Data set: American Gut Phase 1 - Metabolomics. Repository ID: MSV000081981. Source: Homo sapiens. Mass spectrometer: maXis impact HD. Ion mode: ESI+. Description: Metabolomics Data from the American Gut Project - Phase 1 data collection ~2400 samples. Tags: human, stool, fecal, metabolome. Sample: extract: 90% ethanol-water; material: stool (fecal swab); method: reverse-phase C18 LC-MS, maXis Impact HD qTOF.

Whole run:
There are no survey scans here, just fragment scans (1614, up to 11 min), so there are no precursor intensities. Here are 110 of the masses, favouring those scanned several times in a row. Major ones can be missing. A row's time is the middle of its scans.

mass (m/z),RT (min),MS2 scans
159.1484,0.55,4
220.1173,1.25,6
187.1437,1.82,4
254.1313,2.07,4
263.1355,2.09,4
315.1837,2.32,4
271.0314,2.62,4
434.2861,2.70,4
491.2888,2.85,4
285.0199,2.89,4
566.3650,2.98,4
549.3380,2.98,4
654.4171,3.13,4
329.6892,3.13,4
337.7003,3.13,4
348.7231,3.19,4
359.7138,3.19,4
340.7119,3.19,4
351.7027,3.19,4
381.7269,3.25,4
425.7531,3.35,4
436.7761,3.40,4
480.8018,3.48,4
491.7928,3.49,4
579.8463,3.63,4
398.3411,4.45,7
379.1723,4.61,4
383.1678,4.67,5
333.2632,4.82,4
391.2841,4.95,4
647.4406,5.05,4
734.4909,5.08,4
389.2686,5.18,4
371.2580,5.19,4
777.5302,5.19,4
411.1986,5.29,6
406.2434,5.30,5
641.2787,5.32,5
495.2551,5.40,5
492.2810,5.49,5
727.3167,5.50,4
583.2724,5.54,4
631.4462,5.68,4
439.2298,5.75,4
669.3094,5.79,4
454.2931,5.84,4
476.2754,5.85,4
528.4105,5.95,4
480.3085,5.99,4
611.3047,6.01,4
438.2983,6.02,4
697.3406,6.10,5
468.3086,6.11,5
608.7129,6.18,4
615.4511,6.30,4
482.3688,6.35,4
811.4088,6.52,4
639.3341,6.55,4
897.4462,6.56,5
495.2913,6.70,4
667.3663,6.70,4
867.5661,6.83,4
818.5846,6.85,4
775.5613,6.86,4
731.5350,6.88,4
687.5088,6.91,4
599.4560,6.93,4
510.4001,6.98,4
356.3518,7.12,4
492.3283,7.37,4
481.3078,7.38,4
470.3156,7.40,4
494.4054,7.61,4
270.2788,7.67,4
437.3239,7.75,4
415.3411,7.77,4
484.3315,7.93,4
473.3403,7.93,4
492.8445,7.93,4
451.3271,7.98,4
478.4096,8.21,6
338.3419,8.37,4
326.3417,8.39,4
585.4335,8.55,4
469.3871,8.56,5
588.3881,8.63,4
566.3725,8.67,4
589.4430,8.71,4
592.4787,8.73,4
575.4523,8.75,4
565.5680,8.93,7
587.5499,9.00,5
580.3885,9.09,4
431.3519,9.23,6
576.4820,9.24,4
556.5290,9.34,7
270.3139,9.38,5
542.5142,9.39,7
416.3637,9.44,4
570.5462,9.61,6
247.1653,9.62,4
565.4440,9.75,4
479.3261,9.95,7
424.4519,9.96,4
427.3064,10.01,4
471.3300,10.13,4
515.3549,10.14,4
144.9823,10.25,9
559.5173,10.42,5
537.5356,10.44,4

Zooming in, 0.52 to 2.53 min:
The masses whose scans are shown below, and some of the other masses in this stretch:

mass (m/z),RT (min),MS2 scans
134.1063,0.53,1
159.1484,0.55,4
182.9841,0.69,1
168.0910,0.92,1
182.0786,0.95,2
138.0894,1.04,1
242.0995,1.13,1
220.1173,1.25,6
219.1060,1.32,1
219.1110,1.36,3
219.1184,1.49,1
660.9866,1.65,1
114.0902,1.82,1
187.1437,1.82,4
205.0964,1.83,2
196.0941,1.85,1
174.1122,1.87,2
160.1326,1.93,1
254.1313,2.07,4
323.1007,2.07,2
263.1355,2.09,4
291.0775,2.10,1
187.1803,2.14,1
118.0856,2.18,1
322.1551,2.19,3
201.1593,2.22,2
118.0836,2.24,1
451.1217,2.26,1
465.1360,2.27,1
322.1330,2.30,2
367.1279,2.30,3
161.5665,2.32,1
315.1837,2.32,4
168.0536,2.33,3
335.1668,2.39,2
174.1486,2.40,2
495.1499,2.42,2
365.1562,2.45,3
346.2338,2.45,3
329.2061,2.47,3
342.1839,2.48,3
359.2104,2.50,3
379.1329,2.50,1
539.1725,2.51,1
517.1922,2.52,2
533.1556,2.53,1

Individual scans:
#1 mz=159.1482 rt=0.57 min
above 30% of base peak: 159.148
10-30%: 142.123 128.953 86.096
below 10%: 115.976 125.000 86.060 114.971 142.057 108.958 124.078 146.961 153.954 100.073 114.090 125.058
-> Ion formula probably C8H19N2O+.

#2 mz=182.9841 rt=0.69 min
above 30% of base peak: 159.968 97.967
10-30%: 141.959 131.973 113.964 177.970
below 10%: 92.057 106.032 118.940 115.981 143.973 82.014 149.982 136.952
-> Likely inorganic or metal-containing ion. Estimated probability 0.80.

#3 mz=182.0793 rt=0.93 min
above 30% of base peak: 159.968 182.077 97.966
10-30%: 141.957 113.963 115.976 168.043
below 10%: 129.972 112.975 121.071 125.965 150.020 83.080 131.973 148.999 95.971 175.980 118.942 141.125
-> Likely inorganic or metal-containing ion. Estimated probability 0.80.

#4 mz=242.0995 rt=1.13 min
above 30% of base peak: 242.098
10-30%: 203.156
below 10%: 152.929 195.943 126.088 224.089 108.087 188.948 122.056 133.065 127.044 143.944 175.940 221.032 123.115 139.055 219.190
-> Composition C9H17NNaO5+; not identified further. This ion alone may not settle the call.

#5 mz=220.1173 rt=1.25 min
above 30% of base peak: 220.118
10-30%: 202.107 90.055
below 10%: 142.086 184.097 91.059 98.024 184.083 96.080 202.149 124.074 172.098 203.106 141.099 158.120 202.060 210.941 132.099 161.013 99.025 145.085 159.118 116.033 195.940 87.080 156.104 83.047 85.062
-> [M+H]+ of C9H17NO5, probably pantothenic acid, CC(C)(CO)C(O)C(=O)NCCC(=O)O. Estimated probability 0.86. Likely class: Organooxygen compounds. A better scan would help confirm this.
Peak assignments: 220.118: C9H18NO5+ precursor | 202.107: C9H16NO4+ loss of H2O | 184.097: C9H14NO3+ loss of 2 H2O | 145.085: C7H13O3+ loss of C2H5NO2 | 142.086: C7H12NO2+ loss of C2H6O3 | 116.033: C4H6NO3+ (piece *C(=O)NCCC(=O)O) | 98.024: C4H4NO2+ | 96.080: C6H10N+ | 90.055: C3H8NO2+ | 87.080: C5H11O+
Possible structures for C9H17NO5 [M+H]+ (probability): pantothenic acid, CC(C)(CO)C(O)C(=O)NCCC(=O)O (86%) | none of these (14%)

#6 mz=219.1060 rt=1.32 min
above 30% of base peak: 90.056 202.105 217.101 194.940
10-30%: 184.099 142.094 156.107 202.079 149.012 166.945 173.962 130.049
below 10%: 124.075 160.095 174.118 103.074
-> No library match. No formula scored well. Neutral losses: NH3 to 202.079.

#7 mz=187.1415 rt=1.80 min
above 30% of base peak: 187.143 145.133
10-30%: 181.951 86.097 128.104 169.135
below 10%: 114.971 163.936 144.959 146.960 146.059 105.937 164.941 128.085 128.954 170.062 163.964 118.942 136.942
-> Tentatively N-(5-acetamidopentyl)acetamide, CC(=O)NCCCCCNC(C)=O or a related isomer (C9H18N2O2, [M+H]+).

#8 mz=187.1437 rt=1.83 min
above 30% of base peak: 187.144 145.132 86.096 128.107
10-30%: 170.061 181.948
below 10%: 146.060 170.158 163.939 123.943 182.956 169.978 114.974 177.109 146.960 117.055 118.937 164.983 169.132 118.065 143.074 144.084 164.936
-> Composition C9H19N2O2+; not identified further. A better scan would help confirm this.

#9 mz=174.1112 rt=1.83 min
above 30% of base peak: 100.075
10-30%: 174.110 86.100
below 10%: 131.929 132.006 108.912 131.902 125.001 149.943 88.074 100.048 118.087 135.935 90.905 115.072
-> Ion formula probably C8H16NO3+. A better scan would help confirm this. Estimated probability 0.64.
Peak assignments: 118.087: C5H12NO2+ loss of C3H4O | 100.075: C5H10NO+ loss of C3H6O2

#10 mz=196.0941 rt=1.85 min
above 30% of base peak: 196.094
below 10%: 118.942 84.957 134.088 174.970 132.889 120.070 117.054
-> Ion formula probably C8H15NNaO3+. This ion alone may not settle the call.

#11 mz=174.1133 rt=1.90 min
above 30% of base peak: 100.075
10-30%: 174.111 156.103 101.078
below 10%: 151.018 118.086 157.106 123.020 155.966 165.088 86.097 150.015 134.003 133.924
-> Ion C8H16NO3+, likely [M+H]+ of C8H15NO3; structure open. A better scan would help confirm this. Estimated probability 0.74.
Peak assignments: 174.111: C8H16NO3+ precursor | 118.086: C5H12NO2+ loss of C3H4O | 100.075: C5H10NO+ loss of C3H6O2 | 86.097: C5H12N+ loss of C3H4O3

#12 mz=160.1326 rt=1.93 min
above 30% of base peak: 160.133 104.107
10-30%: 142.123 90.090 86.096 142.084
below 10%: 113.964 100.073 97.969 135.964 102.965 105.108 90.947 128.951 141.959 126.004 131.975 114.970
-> Composition C8H18NO2+; not identified further.

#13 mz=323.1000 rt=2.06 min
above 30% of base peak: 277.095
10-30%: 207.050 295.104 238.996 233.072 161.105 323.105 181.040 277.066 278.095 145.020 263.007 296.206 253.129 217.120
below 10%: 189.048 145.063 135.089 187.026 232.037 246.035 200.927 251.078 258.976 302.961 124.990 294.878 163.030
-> Ion formula probably C11H20N2O7P+. A better scan would help confirm this. Estimated probability 0.52.
Peak assignments: 295.104: C10H20N2O6P+ loss of CO | 277.095: C10H18N2O5P+ loss of CH2O2 | 251.078: C8H16N2O5P+ loss of C3H4O2 | 232.037: C8H11NO5P+ loss of C3H9NO2 | 187.026: C6H8N2O3P+
Possible structures for C11H19N2O7P [M+H]+ (probability): CC(C)(C)c1onc(OCP(=O)(O)O)c1CC(N)C(=O)O (31%) | none of these (69%)

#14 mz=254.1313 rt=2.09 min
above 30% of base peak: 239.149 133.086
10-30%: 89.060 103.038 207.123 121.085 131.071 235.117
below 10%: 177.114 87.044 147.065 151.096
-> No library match. No formula scored well.

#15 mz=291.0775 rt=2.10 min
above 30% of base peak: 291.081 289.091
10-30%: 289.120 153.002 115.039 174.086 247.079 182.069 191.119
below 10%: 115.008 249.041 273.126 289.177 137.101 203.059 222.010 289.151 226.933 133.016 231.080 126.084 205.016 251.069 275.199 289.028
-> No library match. No formula scored well.

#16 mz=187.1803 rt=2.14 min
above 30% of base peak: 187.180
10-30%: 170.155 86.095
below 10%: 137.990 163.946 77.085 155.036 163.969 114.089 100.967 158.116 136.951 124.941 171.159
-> Ion C10H23N2O+, likely [M+H]+ of C10H22N2O; structure open.

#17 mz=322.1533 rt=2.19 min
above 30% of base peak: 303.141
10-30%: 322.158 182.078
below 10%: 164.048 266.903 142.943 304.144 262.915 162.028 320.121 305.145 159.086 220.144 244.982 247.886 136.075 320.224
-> Ion formula probably C19H20N3O2+. A better scan would help confirm this.

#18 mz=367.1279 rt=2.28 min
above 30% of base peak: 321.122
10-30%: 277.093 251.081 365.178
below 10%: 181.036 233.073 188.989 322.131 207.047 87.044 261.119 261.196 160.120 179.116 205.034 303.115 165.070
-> Ion formula probably C20H19N2O5+. Estimated probability 0.57.
Peak assignments: 321.122: C19H17N2O3+ loss of CH2O2 | 277.093: C14H15NO5+• | 251.081: C15H11N2O2+

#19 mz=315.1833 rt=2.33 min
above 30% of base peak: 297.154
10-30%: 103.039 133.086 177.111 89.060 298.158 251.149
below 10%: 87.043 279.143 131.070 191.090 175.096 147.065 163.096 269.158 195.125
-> Likely magnesium adduct ion: MgC15H31O3S+. Estimated probability 0.50.

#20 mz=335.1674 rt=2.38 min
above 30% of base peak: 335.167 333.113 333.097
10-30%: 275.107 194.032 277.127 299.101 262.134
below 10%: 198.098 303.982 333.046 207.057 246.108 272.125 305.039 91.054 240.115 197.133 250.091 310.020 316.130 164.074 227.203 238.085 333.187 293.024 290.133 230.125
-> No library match. No formula scored well. Small ions: 91.054 C7H7+.

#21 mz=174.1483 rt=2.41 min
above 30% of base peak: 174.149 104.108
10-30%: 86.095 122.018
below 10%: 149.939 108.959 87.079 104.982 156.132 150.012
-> Ion formula probably C9H20NO2+.

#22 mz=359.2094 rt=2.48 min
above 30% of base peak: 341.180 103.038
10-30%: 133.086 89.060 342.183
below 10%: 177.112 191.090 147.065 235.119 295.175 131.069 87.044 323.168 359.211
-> Likely magnesium adduct ion: MgC17H35O4S+. Estimated probability 0.81.

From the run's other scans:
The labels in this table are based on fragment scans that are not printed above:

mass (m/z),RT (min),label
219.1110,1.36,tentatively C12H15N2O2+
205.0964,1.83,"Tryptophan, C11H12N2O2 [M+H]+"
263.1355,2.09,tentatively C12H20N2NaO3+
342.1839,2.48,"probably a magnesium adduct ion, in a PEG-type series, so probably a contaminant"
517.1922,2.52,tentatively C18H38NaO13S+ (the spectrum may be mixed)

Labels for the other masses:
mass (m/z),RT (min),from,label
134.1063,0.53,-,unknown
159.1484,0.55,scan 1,tentatively C8H19N2O+
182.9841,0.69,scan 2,probably an inorganic or metal-containing ion
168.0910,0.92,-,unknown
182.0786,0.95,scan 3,probably an inorganic or metal-containing ion
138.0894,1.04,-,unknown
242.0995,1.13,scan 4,probably C9H17NNaO5+
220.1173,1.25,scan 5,"likely pantothenic acid, C9H17NO5 [M+H]+"
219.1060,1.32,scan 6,unknown
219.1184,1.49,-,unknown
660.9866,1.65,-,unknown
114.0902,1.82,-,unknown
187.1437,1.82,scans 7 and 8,"tentatively N-(5-acetamidopentyl)acetamide or an isomer, C9H18N2O2 [M+H]+"
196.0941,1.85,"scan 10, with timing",probably [M+Na]+ of the molecule that gives 174.1122 (C8H15NO3)
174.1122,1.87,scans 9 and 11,probably C8H15NO3 [M+H]+
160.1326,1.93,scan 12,probably C8H18NO2+
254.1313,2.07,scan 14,unknown
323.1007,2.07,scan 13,tentatively C11H20N2O7P+
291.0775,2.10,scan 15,unknown
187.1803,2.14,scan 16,probably C10H22N2O [M+H]+
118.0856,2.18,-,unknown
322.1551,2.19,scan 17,tentatively C19H20N3O2+
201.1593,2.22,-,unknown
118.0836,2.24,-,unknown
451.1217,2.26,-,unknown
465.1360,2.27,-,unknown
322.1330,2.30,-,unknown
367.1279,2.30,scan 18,tentatively C20H19N2O5+
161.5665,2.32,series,"likely a PEG-type polymer or detergent, one of a series with steps of C2H4O"
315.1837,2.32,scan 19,"probably a magnesium adduct ion, in a PEG-type series, so probably a contaminant"
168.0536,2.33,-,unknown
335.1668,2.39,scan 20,unknown
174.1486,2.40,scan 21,tentatively C9H20NO2+
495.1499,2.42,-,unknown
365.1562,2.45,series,"likely a PEG-type polymer or detergent, one of a series with steps of C2H4O"
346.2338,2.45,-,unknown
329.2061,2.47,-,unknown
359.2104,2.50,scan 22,"probably a magnesium adduct ion, in a PEG-type series, so probably a contaminant"
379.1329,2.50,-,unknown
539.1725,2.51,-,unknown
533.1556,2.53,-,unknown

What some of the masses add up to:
- At 1.87 min, 2 masses probably come from one molecule, C8H15NO3: 174.1122 [M+H]+ and 196.0941 [M+Na]+.